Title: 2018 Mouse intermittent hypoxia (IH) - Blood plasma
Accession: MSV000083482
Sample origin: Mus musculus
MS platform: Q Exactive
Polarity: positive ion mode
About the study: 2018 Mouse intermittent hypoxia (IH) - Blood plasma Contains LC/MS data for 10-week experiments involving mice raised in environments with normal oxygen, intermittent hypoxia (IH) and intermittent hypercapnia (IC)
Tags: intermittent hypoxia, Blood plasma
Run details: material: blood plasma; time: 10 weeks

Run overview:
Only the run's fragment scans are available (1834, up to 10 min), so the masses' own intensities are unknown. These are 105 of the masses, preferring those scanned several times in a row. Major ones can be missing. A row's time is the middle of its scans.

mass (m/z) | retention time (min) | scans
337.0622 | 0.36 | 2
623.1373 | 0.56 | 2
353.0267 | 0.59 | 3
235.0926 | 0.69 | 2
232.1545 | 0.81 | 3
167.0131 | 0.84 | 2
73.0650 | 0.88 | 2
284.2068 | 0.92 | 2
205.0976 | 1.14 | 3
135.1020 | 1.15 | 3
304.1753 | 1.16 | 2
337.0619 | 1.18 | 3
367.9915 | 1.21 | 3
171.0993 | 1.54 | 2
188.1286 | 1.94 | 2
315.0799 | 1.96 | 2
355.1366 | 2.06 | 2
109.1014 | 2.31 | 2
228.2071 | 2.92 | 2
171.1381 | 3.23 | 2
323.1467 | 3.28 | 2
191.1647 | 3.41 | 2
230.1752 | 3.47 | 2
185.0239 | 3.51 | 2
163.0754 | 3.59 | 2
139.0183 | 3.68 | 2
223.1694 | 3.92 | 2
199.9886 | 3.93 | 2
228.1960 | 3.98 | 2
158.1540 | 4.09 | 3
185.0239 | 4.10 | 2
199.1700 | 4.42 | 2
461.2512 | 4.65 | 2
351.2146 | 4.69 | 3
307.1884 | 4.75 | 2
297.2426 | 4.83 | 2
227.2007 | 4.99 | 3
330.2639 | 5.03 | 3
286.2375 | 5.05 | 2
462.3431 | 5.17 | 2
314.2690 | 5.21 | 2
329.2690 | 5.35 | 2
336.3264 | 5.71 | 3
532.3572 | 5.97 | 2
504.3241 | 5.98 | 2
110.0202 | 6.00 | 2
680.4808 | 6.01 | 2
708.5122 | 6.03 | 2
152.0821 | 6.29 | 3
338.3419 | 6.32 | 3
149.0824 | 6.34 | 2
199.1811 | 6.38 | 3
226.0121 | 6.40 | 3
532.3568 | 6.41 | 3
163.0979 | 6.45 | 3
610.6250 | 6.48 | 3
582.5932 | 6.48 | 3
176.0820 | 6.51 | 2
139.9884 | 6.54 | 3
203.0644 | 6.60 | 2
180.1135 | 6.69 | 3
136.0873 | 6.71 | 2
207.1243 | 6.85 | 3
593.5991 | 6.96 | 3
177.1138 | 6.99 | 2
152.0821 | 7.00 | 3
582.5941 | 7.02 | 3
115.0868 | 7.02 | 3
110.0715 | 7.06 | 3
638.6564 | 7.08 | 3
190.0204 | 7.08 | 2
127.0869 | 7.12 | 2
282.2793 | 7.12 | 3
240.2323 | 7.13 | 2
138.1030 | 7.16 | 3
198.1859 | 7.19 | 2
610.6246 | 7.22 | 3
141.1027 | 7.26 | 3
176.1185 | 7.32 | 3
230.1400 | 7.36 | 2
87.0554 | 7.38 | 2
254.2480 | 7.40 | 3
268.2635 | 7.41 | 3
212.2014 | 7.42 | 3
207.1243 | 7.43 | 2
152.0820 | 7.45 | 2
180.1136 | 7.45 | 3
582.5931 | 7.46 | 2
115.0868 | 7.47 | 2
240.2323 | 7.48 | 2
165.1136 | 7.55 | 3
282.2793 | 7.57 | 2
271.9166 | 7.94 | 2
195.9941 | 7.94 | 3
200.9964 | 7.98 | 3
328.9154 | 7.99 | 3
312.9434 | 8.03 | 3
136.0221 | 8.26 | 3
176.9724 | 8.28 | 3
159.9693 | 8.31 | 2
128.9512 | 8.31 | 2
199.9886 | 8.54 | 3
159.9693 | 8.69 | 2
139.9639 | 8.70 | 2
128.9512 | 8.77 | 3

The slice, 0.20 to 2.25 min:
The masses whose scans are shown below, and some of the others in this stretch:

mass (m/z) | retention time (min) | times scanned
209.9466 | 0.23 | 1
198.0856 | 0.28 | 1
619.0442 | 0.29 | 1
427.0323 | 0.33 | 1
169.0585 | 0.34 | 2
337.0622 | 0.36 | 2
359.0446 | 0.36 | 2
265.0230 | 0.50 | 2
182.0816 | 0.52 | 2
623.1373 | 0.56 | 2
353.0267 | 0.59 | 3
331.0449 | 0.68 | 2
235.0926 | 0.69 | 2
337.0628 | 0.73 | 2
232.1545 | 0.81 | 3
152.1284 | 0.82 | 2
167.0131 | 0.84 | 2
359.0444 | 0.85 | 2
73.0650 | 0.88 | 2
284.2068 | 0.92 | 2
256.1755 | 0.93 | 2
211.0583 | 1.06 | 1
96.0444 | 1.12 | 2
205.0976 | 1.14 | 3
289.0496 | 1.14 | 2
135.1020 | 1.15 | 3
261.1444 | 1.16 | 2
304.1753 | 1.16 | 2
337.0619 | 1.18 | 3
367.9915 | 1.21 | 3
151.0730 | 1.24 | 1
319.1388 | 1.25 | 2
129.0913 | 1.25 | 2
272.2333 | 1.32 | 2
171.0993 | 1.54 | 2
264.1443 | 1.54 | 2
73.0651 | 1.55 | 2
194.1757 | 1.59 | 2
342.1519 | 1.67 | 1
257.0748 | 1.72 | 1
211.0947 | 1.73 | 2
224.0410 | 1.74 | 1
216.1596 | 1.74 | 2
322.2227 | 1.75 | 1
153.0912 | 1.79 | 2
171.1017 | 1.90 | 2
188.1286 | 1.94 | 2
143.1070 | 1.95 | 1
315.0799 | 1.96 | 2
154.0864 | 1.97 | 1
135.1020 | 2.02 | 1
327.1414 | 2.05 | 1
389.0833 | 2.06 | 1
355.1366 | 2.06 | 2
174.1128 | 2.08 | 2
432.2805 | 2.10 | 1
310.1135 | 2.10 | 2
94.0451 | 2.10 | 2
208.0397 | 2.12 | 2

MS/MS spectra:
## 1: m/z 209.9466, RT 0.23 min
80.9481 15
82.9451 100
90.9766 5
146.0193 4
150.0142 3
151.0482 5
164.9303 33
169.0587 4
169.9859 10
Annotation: Reads as inorganic or metal-containing ion.

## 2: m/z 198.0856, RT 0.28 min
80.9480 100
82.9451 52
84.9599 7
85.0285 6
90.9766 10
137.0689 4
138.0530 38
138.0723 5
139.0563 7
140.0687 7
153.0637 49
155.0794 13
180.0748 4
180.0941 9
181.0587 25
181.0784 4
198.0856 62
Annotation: Citrulline, NC(=O)NCCCC(N)C(=O)O; C6H13N3O3, [M+Na]+. No standard was run.

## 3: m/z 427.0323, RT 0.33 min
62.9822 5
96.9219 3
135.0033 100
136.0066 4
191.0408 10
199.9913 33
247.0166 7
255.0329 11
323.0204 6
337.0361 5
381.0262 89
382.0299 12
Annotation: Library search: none. No confident formula. Mass differences fit CH2O2 to 381.0262.

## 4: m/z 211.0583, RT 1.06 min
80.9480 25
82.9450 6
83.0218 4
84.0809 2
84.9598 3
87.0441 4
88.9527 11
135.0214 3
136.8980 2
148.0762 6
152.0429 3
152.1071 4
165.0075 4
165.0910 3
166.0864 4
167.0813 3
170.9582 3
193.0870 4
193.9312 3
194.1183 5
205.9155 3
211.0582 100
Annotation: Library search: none. No confident formula. Small ions: 87.0441 C4H7O2+.

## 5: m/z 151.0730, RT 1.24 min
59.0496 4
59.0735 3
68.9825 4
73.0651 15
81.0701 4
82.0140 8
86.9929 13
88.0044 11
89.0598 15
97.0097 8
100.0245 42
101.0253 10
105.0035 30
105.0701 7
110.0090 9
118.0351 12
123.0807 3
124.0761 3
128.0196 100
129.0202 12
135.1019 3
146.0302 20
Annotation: Composition C7H12NaO2+; not identified further. This ion alone may not settle the call. Some main peaks are unassigned, so the spectrum may be mixed.

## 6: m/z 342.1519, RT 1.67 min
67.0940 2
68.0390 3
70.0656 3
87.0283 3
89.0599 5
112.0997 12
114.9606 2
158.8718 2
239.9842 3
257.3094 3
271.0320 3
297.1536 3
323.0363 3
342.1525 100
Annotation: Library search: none. No confident formula. Small ions: 89.0599 C4H9O2+, 70.0656 C4H8N+.

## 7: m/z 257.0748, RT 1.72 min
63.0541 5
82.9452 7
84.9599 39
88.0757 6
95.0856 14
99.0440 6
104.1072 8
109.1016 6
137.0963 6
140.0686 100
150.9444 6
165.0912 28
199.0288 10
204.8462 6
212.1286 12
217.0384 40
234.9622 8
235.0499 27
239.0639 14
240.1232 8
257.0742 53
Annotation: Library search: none. No confident formula. Mass differences fit H2O to 239.0639. Small ions: 99.0440 C5H7O2+, 88.0757 C4H10NO+.

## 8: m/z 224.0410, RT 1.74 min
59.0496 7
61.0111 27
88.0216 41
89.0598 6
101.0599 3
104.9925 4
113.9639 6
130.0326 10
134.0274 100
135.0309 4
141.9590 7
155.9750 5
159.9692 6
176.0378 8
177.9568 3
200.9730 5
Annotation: Ion C7H14NO3S2+, likely [M+H]+ of C7H13NO3S2; structure open. Likely class: Carboxylic acids and derivatives.
Ranked candidates for C7H13NO3S2 [M+H]+: 2-acetamido-3-(methylsulfanylmethylsulfanyl)propanoic acid, CSCSCC(NC(C)=O)C(=O)O, p=45%; not listed, p=55%
Fragment ions: m/z 59.0496 C3H7O+; m/z 61.0111 C2H5S+; m/z 88.0216 C3H6NS+; m/z 89.0598 C4H9O2+; m/z 113.9639 C3NO2S+; m/z 130.0326 C5H8NOS+; m/z 134.0274 C4H8NO2S+; m/z 176.0378 C6H10NO3S+

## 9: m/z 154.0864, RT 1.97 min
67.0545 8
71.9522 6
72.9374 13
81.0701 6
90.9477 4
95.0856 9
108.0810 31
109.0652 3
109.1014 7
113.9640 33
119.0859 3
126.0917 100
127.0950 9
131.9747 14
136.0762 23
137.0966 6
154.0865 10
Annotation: [M+H-H2O]+ of C8H13NO3; best candidate, uncertain: Levetiracetam acid, CCC(C(=O)O)N1CCCC1=O. This spectrum alone may not be enough to confirm it.
Ranked candidates for C8H13NO3 [M+H-H2O]+: Levetiracetam acid, CCC(C(=O)O)N1CCCC1=O, p=56%; not listed, p=44%
Fragment ions: m/z 67.0545 C5H7+; m/z 81.0701 C6H9+; m/z 95.0856 C7H11+; m/z 108.0810 C7H10N+; m/z 126.0917 C7H12NO+; m/z 136.0762 C8H10NO+; m/z 154.0865 C8H12NO2+ (precursor)

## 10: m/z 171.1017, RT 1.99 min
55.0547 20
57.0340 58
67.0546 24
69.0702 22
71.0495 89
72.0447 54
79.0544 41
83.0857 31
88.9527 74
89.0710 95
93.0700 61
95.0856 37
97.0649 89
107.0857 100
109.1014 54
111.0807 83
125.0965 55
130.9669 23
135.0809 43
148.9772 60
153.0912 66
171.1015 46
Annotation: Ion C9H15O3+, likely [M+H]+ of C9H14O3; structure open.
Fragment ions: m/z 55.0547 C4H7+; m/z 57.0340 C3H5O+; m/z 67.0546 C5H7+; m/z 69.0702 C5H9+; m/z 71.0495 C4H7O+; m/z 79.0544 C6H7+; m/z 83.0857 C6H11+; m/z 93.0700 C7H9+; m/z 95.0856 C7H11+; m/z 97.0649 C6H9O+; m/z 107.0857 C8H11+; m/z 109.1014 C8H13+; m/z 111.0807 C7H11O+; m/z 125.0965 C8H13O+; m/z 135.0809 C9H11O+; m/z 153.0912 C9H13O2+; m/z 171.1015 C9H15O3+ (precursor)

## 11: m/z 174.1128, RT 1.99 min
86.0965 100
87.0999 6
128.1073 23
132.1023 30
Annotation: [M+H]+, C8H15NO3, CC(=O)NC(CC(C)C)C(=O)O, N-acetyl-l-leucine [level 2] The spectrum does not separate it from N-Acetyl-D-allo-isoleucine (CCC(C)C(N=C(C)O)C(=O)O). Belongs to Organic acids and derivatives > Carboxylic acids and derivatives.
Fragment ions: m/z 86.0965 C5H12N+; m/z 128.1073 C7H14NO+; m/z 132.1023 C6H14NO2+

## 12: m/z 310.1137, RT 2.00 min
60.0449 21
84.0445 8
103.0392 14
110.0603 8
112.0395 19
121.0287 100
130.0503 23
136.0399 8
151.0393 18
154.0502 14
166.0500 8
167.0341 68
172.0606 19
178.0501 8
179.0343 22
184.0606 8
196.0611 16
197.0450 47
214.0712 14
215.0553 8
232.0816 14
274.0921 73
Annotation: [M+H]+ of N-acetylneuraminate (C11H19NO9); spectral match. N(=C(C)O)C1C(O)CC(O)(C(=O)O)OC1C(O)C(O)CO Ambiguous: Aceneuramic acid (CC(=O)NC(C(O)CC(=O)C(=O)O)C(O)C(O)C(O)CO) fits too. (Organooxygen compounds).
Fragment ions: m/z 60.0449 C2H6NO+; m/z 84.0445 C4H6NO+; m/z 103.0392 C4H7O3+; m/z 110.0603 C6H8NO+; m/z 112.0395 C5H6NO2+; m/z 121.0287 C7H5O2+; m/z 130.0503 C5H8NO3+; m/z 136.0399 C7H6NO2+; m/z 151.0393 C8H7O3+; m/z 154.0502 C7H8NO3+; m/z 166.0500 C8H8NO3+; m/z 167.0341 C8H7O4+; m/z 172.0606 C7H10NO4+; m/z 178.0501 C9H8NO3+; m/z 179.0343 C9H7O4+; m/z 184.0606 C8H10NO4+; m/z 196.0611 C9H10NO4+; m/z 197.0450 C9H9O5+; m/z 214.0712 C9H12NO5+; m/z 215.0553 C9H11O6+; m/z 232.0816 C9H14NO6+; m/z 274.0921 C11H16NO7+

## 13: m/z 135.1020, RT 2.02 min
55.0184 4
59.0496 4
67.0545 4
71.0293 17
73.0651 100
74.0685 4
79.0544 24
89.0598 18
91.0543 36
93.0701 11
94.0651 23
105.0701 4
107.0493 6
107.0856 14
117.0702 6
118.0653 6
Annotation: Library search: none. No confident formula. Mass differences fit C2H6O to 89.0598. Small ions: 89.0598 C4H9O2+, 73.0651 C4H9O+.

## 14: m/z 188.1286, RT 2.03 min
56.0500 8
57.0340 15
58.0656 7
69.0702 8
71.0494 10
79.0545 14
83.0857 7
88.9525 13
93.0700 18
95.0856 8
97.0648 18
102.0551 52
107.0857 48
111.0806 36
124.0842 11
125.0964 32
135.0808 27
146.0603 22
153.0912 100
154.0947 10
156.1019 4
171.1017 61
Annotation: Comes out with scan 10, and together they fit one molecule, C9H14O3, as [M+H]+ there and [M+NH4]+ here. The ion is then C9H18NO3+.
Fragment ions: m/z 57.0340 C3H5O+; m/z 69.0702 C5H9+; m/z 71.0494 C4H7O+; m/z 79.0545 C6H7+; m/z 83.0857 C6H11+; m/z 93.0700 C7H9+; m/z 95.0856 C7H11+; m/z 97.0648 C6H9O+; m/z 107.0857 C8H11+; m/z 111.0806 C7H11O+; m/z 125.0964 C8H13O+; m/z 135.0808 C9H11O+; m/z 153.0912 C9H13O2+; m/z 156.1019 C8H14NO2+; m/z 171.1017 C9H15O3+

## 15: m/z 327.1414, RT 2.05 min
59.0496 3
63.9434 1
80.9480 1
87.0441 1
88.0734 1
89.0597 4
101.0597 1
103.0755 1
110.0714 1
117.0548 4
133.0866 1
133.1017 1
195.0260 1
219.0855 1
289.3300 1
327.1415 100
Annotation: Ion formula probably C14H24NaO7+. This spectrum alone may not be enough to confirm it.
Fragment ions: m/z 59.0496 C3H7O+; m/z 87.0441 C4H7O2+; m/z 89.0597 C4H9O2+; m/z 101.0597 C5H9O2+; m/z 103.0755 C5H11O2+; m/z 117.0548 C5H9O3+; m/z 133.0866 C6H13O3+; m/z 133.1017 C10H13+; m/z 195.0260 C7H8NaO5+; m/z 327.1415 C14H24NaO7+ (precursor)

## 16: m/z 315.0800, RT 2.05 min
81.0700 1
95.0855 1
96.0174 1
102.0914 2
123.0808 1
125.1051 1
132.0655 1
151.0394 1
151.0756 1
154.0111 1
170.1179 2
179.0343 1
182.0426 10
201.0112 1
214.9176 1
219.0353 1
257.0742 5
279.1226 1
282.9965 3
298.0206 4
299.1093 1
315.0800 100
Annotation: EDTA, O=C(O)CN(CCN(CC(=O)O)CC(=O)O)CC(=O)O; C10H16N2O8, [M+Na]+. No standard was run. Likely class: Carboxylic acids and derivatives.
Ranked candidates for C10H16N2O8 [M+Na]+: EDTA, O=C(O)CN(CCN(CC(=O)O)CC(=O)O)CC(=O)O, p=91%; not listed, p=9%
Fragment ions: m/z 81.0700 C6H9+; m/z 95.0855 C7H11+; m/z 102.0914 C5H12NO+; m/z 123.0808 C8H11O+; m/z 132.0655 C5H10NO3+; m/z 151.0394 C8H7O3+; m/z 151.0756 C9H11O2+; m/z 154.0111 C4H5NNaO4+; m/z 179.0343 C9H7O4+; m/z 182.0426 C6H9NNaO4+; m/z 201.0112 C4H6N2NaO6+; m/z 257.0742 C8H14N2NaO6+; m/z 315.0800 C10H16N2NaO8+ (precursor)

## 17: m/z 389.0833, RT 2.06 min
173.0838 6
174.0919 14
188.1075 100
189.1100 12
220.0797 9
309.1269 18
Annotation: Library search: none. Ranked ion formulas (unconfirmed): C15H21N2O6S2+, score 0.09. Mass differences fit SO3 to 309.1269.

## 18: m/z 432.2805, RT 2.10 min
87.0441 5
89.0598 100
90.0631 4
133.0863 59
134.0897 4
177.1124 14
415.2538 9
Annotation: [M+NH4]+ of C18H38O10, probably Nonaethylene glycol, OCCOCCOCCOCCOCCOCCOCCOCCOCCO. Likely class: Organooxygen compounds.
Ranked candidates for C18H38O10 [M+NH4]+: Nonaethylene glycol, OCCOCCOCCOCCOCCOCCOCCOCCOCCO, p=88%; not listed, p=12%
Fragment ions: m/z 87.0441 C4H7O2+; m/z 89.0598 C4H9O2+; m/z 133.0863 C6H13O3+; m/z 177.1124 C8H17O4+; m/z 415.2538 C18H39O10+

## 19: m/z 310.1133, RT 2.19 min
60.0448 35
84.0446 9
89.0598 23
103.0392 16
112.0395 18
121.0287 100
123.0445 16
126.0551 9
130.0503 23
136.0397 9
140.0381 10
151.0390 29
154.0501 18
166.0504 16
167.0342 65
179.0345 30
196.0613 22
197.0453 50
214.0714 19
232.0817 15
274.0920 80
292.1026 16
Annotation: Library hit: N-acetylneuraminate; C11H19NO9; [M+H]+; CC(O)=NC1C(O)CC(O)(C(=O)O)OC1C(O)C(O)CO. The spectrum does not separate it from Aceneuramic acid (CC(=O)NC(C(O)CC(=O)C(=O)O)C(O)C(O)C(O)CO). (Organooxygen compounds).
Fragment ions: m/z 60.0448 C2H6NO+; m/z 84.0446 C4H6NO+; m/z 103.0392 C4H7O3+; m/z 112.0395 C5H6NO2+; m/z 121.0287 C7H5O2+; m/z 123.0445 C7H7O2+; m/z 126.0551 C6H8NO2+; m/z 130.0503 C5H8NO3+; m/z 136.0397 C7H6NO2+; m/z 151.0390 C8H7O3+; m/z 154.0501 C7H8NO3+; m/z 166.0504 C8H8NO3+; m/z 167.0342 C8H7O4+; m/z 179.0345 C9H7O4+; m/z 196.0613 C9H10NO4+; m/z 197.0453 C9H9O5+; m/z 214.0714 C9H12NO5+; m/z 232.0817 C9H14NO6+; m/z 274.0920 C11H16NO7+; m/z 292.1026 C11H18NO8+

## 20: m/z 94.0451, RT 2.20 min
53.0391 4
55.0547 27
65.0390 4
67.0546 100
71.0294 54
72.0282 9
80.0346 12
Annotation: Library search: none. No confident formula.

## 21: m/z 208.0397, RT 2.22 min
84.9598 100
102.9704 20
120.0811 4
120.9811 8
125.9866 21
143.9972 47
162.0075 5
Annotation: Probably not a sample metabolite as such: calcium adduct ion, CaC7H10N3O2+.

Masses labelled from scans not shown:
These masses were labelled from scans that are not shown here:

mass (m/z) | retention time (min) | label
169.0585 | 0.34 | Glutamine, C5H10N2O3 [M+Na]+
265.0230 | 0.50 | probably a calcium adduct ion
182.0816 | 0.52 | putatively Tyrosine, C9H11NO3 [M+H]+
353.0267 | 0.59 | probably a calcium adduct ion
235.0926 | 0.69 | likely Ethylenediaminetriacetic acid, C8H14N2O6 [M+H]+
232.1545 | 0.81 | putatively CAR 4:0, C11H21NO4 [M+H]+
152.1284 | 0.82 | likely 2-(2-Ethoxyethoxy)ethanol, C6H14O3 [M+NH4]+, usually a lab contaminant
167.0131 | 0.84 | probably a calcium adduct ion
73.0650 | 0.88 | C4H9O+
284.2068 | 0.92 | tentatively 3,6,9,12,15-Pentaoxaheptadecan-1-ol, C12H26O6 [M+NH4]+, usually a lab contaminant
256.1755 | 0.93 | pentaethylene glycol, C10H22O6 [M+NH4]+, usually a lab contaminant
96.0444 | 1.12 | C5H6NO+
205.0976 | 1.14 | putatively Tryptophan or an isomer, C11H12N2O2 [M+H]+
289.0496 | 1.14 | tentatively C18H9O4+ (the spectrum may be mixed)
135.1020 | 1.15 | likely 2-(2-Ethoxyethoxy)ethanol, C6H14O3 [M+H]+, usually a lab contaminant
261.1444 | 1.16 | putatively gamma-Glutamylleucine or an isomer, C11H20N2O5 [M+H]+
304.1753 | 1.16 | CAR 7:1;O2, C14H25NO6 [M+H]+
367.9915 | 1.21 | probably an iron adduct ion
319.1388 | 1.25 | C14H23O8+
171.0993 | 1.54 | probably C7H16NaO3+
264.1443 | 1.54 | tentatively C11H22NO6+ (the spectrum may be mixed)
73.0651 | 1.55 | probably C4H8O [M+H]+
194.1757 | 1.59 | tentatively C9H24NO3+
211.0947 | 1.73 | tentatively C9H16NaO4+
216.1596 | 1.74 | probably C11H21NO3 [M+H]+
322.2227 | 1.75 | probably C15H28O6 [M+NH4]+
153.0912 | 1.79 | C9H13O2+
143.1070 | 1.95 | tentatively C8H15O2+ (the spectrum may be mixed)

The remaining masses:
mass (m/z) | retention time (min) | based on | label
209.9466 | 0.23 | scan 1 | probably an inorganic or metal-containing ion
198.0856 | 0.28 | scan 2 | likely Citrulline, C6H13N3O3 [M+Na]+
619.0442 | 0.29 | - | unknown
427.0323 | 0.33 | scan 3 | unknown
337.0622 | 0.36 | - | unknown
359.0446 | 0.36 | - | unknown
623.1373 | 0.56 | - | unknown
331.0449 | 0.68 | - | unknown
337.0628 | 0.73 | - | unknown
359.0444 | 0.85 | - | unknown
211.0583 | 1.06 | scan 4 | unknown
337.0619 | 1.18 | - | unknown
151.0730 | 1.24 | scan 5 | probably C7H12NaO2+ (the spectrum may be mixed)
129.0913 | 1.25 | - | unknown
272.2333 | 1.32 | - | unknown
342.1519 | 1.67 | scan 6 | unknown
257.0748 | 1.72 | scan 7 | unknown
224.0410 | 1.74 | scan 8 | probably C7H13NO3S2 [M+H]+
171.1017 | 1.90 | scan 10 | probably C9H14O3 [M+H]+
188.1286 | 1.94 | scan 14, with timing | probably [M+NH4]+ of the molecule that gives 171.1017 (C9H14O3)
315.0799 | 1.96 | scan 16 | EDTA, C10H16N2O8 [M+Na]+, usually a lab contaminant
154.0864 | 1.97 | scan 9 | tentatively Levetiracetam acid, C8H13NO3 [M+H-H2O]+
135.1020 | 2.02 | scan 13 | unknown
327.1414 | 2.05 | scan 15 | tentatively C14H24NaO7+
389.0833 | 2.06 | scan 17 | unknown
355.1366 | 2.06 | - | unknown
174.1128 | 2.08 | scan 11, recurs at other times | putatively N-acetyl-l-leucine or an isomer, C8H15NO3 [M+H]+ (perhaps background, or a peak's tail)
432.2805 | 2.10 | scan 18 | likely Nonaethylene glycol, C18H38O10 [M+NH4]+, usually a lab contaminant
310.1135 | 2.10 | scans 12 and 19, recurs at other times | putatively N-acetylneuraminate or an isomer, C11H19NO9 [M+H]+ (perhaps background, or a peak's tail)
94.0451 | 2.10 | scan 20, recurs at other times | unknown (perhaps background, or a peak's tail)
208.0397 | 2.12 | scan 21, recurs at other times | probably a calcium adduct ion (perhaps background, or a peak's tail)

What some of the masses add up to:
- At 1.90 min, 2 masses probably come from one molecule, C9H14O3: 171.1017 [M+H]+ and 188.1286 [M+NH4]+.